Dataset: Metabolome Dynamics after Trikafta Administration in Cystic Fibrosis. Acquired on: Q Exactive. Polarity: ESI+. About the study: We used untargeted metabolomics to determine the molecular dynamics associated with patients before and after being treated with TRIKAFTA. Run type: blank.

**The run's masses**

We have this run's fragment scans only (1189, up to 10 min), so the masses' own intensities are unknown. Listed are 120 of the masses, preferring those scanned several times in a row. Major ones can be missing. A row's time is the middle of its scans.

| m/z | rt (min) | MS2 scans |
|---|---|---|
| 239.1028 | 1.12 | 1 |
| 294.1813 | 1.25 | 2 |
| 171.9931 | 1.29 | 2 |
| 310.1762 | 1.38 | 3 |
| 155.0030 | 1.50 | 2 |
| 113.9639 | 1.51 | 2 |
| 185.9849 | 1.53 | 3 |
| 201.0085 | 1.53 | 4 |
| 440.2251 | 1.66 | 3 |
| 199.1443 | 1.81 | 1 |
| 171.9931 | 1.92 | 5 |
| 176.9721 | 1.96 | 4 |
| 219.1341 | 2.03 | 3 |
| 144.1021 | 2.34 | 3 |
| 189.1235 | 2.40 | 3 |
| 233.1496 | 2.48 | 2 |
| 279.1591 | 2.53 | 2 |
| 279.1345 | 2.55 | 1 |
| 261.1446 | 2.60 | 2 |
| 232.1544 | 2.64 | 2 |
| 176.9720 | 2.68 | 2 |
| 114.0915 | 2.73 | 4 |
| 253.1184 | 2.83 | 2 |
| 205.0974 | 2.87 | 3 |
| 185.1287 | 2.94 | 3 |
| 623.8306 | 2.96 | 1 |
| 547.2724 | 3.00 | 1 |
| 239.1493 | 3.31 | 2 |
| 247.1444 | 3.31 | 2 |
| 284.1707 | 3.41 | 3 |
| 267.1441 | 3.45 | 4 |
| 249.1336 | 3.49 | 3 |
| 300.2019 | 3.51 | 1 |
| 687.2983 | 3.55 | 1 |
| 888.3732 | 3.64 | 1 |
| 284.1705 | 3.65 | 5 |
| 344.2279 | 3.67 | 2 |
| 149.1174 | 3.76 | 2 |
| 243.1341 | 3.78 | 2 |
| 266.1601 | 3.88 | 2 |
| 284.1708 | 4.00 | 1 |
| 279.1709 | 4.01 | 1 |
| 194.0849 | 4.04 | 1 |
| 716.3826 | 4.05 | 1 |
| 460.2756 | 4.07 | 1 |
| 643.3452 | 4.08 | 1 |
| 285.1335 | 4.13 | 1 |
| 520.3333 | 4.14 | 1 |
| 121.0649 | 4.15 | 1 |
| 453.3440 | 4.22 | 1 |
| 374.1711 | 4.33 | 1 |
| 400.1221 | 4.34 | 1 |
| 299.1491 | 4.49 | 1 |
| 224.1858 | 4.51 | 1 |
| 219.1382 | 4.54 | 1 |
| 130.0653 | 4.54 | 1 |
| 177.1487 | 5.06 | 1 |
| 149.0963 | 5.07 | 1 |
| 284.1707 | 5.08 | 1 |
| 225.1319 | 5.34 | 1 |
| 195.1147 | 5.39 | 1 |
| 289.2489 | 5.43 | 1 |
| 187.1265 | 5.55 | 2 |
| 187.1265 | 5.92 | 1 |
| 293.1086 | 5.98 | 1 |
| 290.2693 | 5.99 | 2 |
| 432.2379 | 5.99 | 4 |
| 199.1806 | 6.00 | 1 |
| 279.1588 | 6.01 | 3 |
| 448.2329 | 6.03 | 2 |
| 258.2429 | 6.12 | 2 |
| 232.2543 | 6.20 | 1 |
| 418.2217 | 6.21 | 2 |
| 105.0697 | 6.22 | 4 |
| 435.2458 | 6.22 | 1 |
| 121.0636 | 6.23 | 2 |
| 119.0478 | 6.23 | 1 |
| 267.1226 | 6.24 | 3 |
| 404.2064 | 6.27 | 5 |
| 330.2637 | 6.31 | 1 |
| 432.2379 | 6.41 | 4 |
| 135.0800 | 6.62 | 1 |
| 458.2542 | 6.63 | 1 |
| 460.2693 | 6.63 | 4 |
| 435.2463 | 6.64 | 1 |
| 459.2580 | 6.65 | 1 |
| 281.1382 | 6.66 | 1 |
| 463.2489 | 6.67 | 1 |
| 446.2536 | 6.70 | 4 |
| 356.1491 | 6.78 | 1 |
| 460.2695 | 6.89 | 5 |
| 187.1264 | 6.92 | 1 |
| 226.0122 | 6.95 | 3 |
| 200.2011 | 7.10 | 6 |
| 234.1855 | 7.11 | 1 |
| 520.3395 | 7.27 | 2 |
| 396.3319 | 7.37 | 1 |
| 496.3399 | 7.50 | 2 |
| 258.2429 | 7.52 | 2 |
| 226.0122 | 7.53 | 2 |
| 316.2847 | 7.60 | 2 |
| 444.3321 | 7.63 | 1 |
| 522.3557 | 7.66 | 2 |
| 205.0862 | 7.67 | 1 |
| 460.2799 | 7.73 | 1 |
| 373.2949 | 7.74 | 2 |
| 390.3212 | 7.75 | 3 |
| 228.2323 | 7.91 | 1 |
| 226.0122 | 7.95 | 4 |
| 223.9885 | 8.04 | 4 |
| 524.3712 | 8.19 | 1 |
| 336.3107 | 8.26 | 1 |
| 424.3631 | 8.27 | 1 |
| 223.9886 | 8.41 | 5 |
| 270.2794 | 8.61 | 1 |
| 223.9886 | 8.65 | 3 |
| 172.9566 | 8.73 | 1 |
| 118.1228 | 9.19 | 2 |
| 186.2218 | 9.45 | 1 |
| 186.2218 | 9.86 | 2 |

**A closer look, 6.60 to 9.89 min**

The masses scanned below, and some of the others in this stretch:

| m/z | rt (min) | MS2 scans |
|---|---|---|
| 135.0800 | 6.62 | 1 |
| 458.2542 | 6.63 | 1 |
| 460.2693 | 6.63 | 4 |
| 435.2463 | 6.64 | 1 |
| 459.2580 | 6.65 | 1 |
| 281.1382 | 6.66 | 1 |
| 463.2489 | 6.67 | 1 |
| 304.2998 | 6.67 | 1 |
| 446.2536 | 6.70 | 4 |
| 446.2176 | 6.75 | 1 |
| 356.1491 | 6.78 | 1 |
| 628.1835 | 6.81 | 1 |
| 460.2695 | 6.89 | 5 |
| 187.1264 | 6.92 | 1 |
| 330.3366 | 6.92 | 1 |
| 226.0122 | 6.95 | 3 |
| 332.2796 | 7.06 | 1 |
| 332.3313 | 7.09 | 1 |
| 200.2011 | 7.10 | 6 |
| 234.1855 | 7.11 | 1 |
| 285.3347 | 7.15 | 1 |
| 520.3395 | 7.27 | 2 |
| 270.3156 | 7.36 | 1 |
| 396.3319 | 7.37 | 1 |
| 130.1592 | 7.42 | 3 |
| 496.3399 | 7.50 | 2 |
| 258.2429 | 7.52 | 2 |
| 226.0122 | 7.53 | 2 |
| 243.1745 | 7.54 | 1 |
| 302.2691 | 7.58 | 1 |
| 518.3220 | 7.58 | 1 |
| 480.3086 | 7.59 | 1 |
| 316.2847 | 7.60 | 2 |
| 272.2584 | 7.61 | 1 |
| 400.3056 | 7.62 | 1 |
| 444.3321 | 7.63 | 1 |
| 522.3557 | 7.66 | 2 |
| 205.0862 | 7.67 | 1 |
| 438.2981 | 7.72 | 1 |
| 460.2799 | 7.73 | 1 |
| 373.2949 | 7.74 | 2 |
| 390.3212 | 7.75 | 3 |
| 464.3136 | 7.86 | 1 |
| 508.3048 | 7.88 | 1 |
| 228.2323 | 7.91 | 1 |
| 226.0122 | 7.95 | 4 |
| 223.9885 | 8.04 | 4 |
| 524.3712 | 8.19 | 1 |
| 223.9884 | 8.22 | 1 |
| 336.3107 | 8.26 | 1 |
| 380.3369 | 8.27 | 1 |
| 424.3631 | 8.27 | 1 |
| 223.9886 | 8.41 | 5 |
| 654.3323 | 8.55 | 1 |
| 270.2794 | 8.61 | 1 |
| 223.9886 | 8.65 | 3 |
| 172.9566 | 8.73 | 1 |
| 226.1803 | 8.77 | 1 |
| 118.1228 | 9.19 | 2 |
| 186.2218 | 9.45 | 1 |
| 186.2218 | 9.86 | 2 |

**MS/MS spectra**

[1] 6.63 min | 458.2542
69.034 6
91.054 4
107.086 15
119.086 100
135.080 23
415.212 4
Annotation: Ion formula probably C26H36NO6+. This ion alone may not settle the call.
Peak formulas, by exact mass: m/z 415.212 C24H31O6+ (loss of C2H5N); m/z 135.080 C9H11O+; m/z 119.086 C9H11+; m/z 107.086 C8H11+; m/z 91.054 C7H7+; m/z 69.034 C4H5O+

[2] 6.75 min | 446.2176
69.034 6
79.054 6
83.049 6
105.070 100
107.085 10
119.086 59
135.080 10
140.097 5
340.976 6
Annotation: Level 4: C24H32NO7+.
Peak formulas, by exact mass: m/z 135.080 C9H11O+; m/z 119.086 C9H11+; m/z 107.085 C8H11+; m/z 105.070 C8H9+; m/z 83.049 C5H7O+; m/z 79.054 C6H7+; m/z 69.034 C4H5O+

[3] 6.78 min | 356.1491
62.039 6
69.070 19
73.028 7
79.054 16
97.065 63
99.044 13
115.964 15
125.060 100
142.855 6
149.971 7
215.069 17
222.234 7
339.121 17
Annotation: Composition C20H22NO5+; not identified further. This ion alone may not settle the call.
Peak formulas, by exact mass: m/z 125.060 C7H9O2+; m/z 99.044 C5H7O2+; m/z 97.065 C6H9O+; m/z 79.054 C6H7+; m/z 73.028 C3H5O2+; m/z 69.070 C5H9+

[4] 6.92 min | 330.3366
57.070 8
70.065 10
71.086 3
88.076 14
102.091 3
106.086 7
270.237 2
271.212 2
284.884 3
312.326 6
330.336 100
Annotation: Composition C20H44NO2+; not identified further.
Peak formulas, by exact mass: m/z 330.336 C20H44NO2+ precursor; m/z 312.326 C20H42NO+ (loss of H2O); m/z 71.086 C5H11+; m/z 57.070 C4H9+

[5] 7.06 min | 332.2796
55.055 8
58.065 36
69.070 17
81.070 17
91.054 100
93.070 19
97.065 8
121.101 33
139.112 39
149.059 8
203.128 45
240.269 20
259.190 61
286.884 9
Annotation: Composition C18H38NO4+; not identified further.
Peak formulas, by exact mass: m/z 259.190 C14H27O4+ (loss of C4H11N); m/z 240.269 C16H34N+ (loss of C2H4O4); m/z 203.128 C10H19O4+; m/z 139.112 C9H15O+; m/z 121.101 C9H13+; m/z 97.065 C6H9O+; m/z 93.070 C7H9+; m/z 91.054 C7H7+; m/z 81.070 C6H9+; m/z 69.070 C5H9+; m/z 55.055 C4H7+

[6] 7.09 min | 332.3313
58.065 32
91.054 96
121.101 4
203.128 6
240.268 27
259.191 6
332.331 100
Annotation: Composition C23H42N+; not identified further.
Peak formulas, by exact mass: m/z 332.331 C23H42N+ precursor; m/z 240.268 C16H34N+ (loss of C7H8); m/z 121.101 C9H13+; m/z 91.054 C7H7+; m/z 58.065 C3H8N+

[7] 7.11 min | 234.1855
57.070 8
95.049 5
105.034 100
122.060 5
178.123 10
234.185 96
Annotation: Likely formula C15H23NO ([M+H]+, ion C15H24NO+). Likely class: Benzene and substituted derivatives.
Structure candidates for C15H23NO [M+H]+, most likely first: 51% N,N-dibutylbenzamide, CCCCN(CCCC)C(=O)c1ccccc1; 49% none of these
Peak formulas, by exact mass: m/z 234.185 C15H24NO+ precursor; m/z 178.123 C11H16NO+ (loss of C4H8); m/z 122.060 C7H8NO+; m/z 105.034 C7H5O+; m/z 95.049 C6H7O+; m/z 57.070 C4H9+

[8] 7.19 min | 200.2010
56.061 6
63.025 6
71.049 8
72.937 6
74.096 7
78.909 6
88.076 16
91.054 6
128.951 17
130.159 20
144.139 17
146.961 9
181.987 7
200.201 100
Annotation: Likely formula C12H25NO ([M+H]+, ion C12H26NO+).
Structure candidates for C12H25NO [M+H]+, most likely first: 17% Dodecanamide, CCCCCCCCCCCC(N)=O; 3% N-butyl-N-(2-methylpropyl)butanamide, CCCCN(CC(C)C)C(=O)CCC; 80% none of these
Peak formulas, by exact mass: m/z 200.201 C12H26NO+ precursor; m/z 144.139 C8H18NO+ (loss of C4H8); m/z 130.159 C8H20N+ (loss of C4H6O); m/z 88.076 C4H10NO+; m/z 74.096 C4H12N+; m/z 71.049 C4H7O+

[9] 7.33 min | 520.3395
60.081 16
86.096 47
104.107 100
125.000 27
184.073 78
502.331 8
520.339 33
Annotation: [M+H]+ of LPC 18:2, C26H50NO7P (rule-based lipid annotation).
Peak formulas, by exact mass: m/z 520.339 C26H51NO7P+ precursor; m/z 502.331 C26H49NO6P+ (loss of H2O); m/z 184.073 C5H15NO4P+; m/z 125.000 C2H6O4P+; m/z 104.107 C5H14NO+; m/z 86.096 C5H12N+; m/z 60.081 C3H10N+

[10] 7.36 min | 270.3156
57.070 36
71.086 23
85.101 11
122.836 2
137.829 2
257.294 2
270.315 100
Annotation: Composition C18H40N+; not identified further. Likely class: Organonitrogen compounds.
Peak formulas, by exact mass: m/z 270.315 C18H40N+ precursor; m/z 85.101 C6H13+; m/z 71.086 C5H11+; m/z 57.070 C4H9+

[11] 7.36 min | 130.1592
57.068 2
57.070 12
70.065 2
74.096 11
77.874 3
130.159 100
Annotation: Composition C8H20N+; not identified further.
Peak formulas, by exact mass: m/z 130.159 C8H20N+ precursor; m/z 74.096 C4H12N+ (loss of C4H8); m/z 57.070 C4H9+ (loss of C4H11N)

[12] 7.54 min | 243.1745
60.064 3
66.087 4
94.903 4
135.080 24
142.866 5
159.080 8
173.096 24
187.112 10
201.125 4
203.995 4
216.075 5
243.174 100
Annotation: Composition C17H23O+; not identified further.
Peak formulas, by exact mass: m/z 243.174 C17H23O+ precursor; m/z 187.112 C13H15O+ (loss of C4H8); m/z 173.096 C12H13O+ (loss of C5H10); m/z 159.080 C11H11O+ (loss of C6H12); m/z 135.080 C9H11O+

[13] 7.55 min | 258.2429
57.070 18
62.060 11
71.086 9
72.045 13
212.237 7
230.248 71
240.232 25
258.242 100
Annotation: Likely formula C15H31NO2 ([M+H]+, ion C15H32NO2+).
Structure candidates for C15H31NO2 [M+H]+, most likely first: 20% CCCCCCCCCCCCN(C=O)CCO (in silico); 80% none of these
Peak formulas, by exact mass: m/z 258.242 C15H32NO2+ precursor; m/z 240.232 C15H30NO+ (loss of H2O); m/z 230.248 C14H32NO+ (loss of CO); m/z 212.237 C14H30N+ (loss of CH2O2); m/z 72.045 C3H6NO+; m/z 71.086 C5H11+; m/z 62.060 C2H8NO+; m/z 57.070 C4H9+

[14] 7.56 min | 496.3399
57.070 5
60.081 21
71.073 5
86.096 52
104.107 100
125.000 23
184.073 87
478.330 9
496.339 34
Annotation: [M+H]+ of LPC 16:0, C24H50NO7P (rule-based lipid annotation). The spectrum gives chain length, not branching or attachment site.
Peak formulas, by exact mass: m/z 496.339 C24H51NO7P+ precursor; m/z 478.330 C24H49NO6P+ (loss of H2O); m/z 184.073 C5H15NO4P+; m/z 125.000 C2H6O4P+; m/z 104.107 C5H14NO+; m/z 86.096 C5H12N+; m/z 60.081 C3H10N+; m/z 57.070 C4H9+

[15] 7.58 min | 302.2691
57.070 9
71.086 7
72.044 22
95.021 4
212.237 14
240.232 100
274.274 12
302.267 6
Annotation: Likely formula C17H35NO3 ([M+H]+, ion C17H36NO3+).
Peak formulas, by exact mass: m/z 302.267 C17H36NO3+ precursor; m/z 274.274 C16H36NO2+ (loss of CO); m/z 240.232 C15H30NO+ (loss of C2H6O2); m/z 212.237 C14H30N+ (loss of C3H6O3); m/z 72.044 C3H6NO+; m/z 71.086 C5H11+; m/z 57.070 C4H9+

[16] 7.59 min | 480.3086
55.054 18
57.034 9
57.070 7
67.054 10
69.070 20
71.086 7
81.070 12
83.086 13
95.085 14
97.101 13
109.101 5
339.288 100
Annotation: Lipid: LPE 18:1 (C23H46NO7P, [M+H]+). Double-bond position and branching are not determined.
Peak formulas, by exact mass: m/z 339.288 C21H39O3+; m/z 109.101 C8H13+; m/z 97.101 C7H13+; m/z 95.085 C7H11+; m/z 83.086 C6H11+; m/z 81.070 C6H9+; m/z 71.086 C5H11+; m/z 69.070 C5H9+; m/z 67.054 C5H7+; m/z 57.070 C4H9+; m/z 57.034 C3H5O+; m/z 55.054 C4H7+

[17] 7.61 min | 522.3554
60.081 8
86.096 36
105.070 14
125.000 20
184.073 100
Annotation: lysophosphatidylcholine; LPC 18:1; C26H52NO7P; [M+H]+.
Peak formulas, by exact mass: m/z 184.073 C5H15NO4P+; m/z 125.000 C2H6O4P+; m/z 105.070 C8H9+; m/z 86.096 C5H12N+; m/z 60.081 C3H10N+

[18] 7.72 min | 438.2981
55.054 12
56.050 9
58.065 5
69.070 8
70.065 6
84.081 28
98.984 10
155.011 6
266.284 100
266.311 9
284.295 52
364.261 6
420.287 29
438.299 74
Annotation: Tentative: LPE O-16:1 (C21H44NO6P, [M+H]+). Belongs to ether lysophosphatidylethanolamine.
Peak formulas, by exact mass: m/z 438.299 C21H45NO6P+ precursor; m/z 364.261 C18H39NO4P+ (loss of C3H6O2); m/z 284.295 C18H38NO+; m/z 266.284 C18H36N+; m/z 155.011 C3H8O5P+; m/z 98.984 H4O4P+; m/z 84.081 C5H10N+

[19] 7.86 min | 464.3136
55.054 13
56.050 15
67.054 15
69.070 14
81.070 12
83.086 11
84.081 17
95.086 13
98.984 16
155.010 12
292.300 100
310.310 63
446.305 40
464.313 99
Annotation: Likely formula C23H46NO6P ([M+H]+, ion C23H47NO6P+). Likely class: Glycerophospholipids.
Structure candidates for C23H46NO6P [M+H]+, most likely first: 13% CCCCCC=CCC=CCCCCCCCCNCCOP(=O)(O)OCC(O)CO (in silico); 87% none of these
Peak formulas, by exact mass: m/z 464.313 C23H47NO6P+ precursor; m/z 310.310 C20H40NO+; m/z 292.300 C20H38N+; m/z 155.010 C3H8O5P+; m/z 98.984 H4O4P+; m/z 95.086 C7H11+; m/z 84.081 C5H10N+; m/z 83.086 C6H11+; m/z 81.070 C6H9+; m/z 69.070 C5H9+; m/z 67.054 C5H7+; m/z 56.050 C3H6N+; m/z 55.054 C4H7+

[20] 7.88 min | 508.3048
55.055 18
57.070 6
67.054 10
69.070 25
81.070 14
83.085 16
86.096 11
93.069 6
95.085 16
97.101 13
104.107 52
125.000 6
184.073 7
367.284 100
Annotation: Composition C24H47NO8P+; not identified further.
Peak formulas, by exact mass: m/z 367.284 C22H39O4+; m/z 184.073 C5H15NO4P+; m/z 125.000 C2H6O4P+; m/z 104.107 C5H14NO+; m/z 97.101 C7H13+; m/z 95.085 C7H11+; m/z 93.069 C7H9+; m/z 86.096 C5H12N+; m/z 83.085 C6H11+; m/z 81.070 C6H9+; m/z 69.070 C5H9+; m/z 67.054 C5H7+; m/z 57.070 C4H9+; m/z 55.055 C4H7+

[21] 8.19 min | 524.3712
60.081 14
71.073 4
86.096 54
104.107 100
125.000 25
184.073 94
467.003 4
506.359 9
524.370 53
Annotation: LPC 18:0, C26H54NO7P, [M+H]+; lysophosphatidylcholine by its class-specific fragments.
Peak formulas, by exact mass: m/z 524.370 C26H55NO7P+ precursor; m/z 506.359 C26H53NO6P+ (loss of H2O); m/z 184.073 C5H15NO4P+; m/z 125.000 C2H6O4P+; m/z 104.107 C5H14NO+; m/z 86.096 C5H12N+; m/z 60.081 C3H10N+

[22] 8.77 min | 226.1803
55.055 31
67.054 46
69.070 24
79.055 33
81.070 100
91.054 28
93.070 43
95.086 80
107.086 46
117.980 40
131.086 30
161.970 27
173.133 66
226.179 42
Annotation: Composition C13H24NO2+; not identified further.
Peak formulas, by exact mass: m/z 226.179 C13H24NO2+ precursor; m/z 173.133 C13H17+ (loss of 2 H2O + NH3); m/z 131.086 C10H11+; m/z 107.086 C8H11+; m/z 95.086 C7H11+; m/z 93.070 C7H9+; m/z 91.054 C7H7+; m/z 81.070 C6H9+; m/z 79.055 C6H7+; m/z 69.070 C5H9+; m/z 67.054 C5H7+; m/z 55.055 C4H7+

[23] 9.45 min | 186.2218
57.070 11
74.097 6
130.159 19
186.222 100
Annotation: Composition C12H28N+; not identified further. Likely class: Organonitrogen compounds.
Peak formulas, by exact mass: m/z 186.222 C12H28N+ precursor; m/z 130.159 C8H20N+ (loss of C4H8); m/z 74.097 C4H12N+; m/z 57.070 C4H9+

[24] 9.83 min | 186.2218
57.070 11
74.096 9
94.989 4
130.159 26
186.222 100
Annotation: Composition C12H28N+; not identified further. Likely class: Organonitrogen compounds.
Peak formulas, by exact mass: m/z 186.222 C12H28N+ precursor; m/z 130.159 C8H20N+ (loss of C4H8); m/z 74.096 C4H12N+; m/z 57.070 C4H9+

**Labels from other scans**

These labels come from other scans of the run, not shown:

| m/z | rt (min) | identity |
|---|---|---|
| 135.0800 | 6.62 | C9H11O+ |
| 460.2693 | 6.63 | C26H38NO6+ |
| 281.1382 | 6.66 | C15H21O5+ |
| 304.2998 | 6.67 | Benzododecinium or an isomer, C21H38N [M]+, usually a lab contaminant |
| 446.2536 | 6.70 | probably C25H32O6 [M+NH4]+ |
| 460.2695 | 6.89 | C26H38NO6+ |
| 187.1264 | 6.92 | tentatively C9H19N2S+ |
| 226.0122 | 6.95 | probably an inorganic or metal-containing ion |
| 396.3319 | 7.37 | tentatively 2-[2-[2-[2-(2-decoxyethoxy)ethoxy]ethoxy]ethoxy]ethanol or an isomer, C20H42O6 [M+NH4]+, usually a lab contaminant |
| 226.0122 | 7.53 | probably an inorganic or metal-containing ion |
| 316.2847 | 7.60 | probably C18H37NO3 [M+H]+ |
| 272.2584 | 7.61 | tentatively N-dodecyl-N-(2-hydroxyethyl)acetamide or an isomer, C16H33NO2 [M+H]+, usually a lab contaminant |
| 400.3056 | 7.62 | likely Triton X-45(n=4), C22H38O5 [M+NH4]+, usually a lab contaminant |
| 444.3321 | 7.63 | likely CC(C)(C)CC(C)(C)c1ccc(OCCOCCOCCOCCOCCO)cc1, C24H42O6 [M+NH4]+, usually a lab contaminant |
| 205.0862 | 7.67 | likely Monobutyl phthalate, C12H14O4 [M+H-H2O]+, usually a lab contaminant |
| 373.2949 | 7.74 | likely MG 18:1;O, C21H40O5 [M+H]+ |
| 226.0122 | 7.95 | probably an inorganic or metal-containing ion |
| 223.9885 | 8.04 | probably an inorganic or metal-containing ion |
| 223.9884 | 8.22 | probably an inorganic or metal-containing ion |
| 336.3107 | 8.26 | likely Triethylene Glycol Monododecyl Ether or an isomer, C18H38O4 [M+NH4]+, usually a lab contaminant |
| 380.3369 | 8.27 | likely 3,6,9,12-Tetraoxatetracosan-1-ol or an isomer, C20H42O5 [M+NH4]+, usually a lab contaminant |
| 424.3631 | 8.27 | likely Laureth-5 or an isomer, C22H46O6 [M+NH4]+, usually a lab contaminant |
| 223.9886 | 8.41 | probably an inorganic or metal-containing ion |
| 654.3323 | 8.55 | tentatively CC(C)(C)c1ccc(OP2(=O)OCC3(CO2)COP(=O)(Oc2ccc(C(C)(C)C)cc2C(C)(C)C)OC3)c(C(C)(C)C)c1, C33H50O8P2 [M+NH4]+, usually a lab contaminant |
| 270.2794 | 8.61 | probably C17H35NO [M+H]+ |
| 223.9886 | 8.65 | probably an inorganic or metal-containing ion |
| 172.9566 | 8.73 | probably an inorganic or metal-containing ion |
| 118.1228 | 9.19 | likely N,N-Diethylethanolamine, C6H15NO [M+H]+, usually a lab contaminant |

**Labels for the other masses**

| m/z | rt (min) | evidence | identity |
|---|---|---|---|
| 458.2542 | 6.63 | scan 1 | tentatively C26H36NO6+ |
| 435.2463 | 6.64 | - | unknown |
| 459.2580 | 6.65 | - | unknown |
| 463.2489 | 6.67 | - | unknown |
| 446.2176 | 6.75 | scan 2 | C24H32NO7+ |
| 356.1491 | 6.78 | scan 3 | probably C20H22NO5+ |
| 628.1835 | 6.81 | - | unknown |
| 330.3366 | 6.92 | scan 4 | C20H44NO2+ |
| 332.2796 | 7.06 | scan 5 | C18H38NO4+ |
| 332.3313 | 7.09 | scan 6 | C23H42N+ |
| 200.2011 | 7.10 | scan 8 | probably C12H25NO [M+H]+ |
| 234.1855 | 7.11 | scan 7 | probably C15H23NO [M+H]+ |
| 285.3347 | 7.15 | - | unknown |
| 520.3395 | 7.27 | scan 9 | LPC 18:2, C26H50NO7P [M+H]+ |
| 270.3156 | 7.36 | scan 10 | C18H40N+ |
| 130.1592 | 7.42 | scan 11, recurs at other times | C8H20N+ (perhaps background, or a peak's tail) |
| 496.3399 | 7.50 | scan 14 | LPC 16:0, C24H50NO7P [M+H]+ |
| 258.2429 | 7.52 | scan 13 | probably C15H31NO2 [M+H]+ |
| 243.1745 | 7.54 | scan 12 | C17H23O+ |
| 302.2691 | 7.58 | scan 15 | probably C17H35NO3 [M+H]+ |
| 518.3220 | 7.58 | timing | probably [M+Na]+ of the molecule that gives 496.3399 (LPC 16:0) |
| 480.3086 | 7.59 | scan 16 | LPE 18:1, C23H46NO7P [M+H]+ |
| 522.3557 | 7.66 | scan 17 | LPC 18:1, C26H52NO7P [M+H]+ |
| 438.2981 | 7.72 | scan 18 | tentatively LPE O-16:1 or an isomer, C21H44NO6P [M+H]+ |
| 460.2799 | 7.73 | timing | probably [M+Na]+ of the molecule that gives 438.2981 (tentatively LPE O-16:1 or an isomer) |
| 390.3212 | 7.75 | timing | probably [M+NH4]+ of the molecule that gives 373.2949 (likely MG 18:1;O) |
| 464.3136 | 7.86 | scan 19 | probably C23H46NO6P [M+H]+ |
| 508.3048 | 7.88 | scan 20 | C24H47NO8P+ |
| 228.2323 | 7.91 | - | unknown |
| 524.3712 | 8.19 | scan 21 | LPC 18:0, C26H54NO7P [M+H]+ |
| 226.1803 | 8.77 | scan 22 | C13H24NO2+ |
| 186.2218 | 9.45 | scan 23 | C12H28N+ |
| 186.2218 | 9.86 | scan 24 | C12H28N+ |

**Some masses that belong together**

- At 7.50 min, 2 masses probably come from one molecule, LPC 16:0 (C24H50NO7P): 496.3399 [M+H]+ and 518.3220 [M+Na]+.
- At 7.72 min, 2 masses probably come from one molecule, tentatively LPE O-16:1 or an isomer (C21H44NO6P): 438.2981 [M+H]+ and 460.2799 [M+Na]+.
- At 7.74 min, 2 masses probably come from one molecule, likely MG 18:1;O (C21H40O5): 373.2949 [M+H]+ and 390.3212 [M+NH4]+.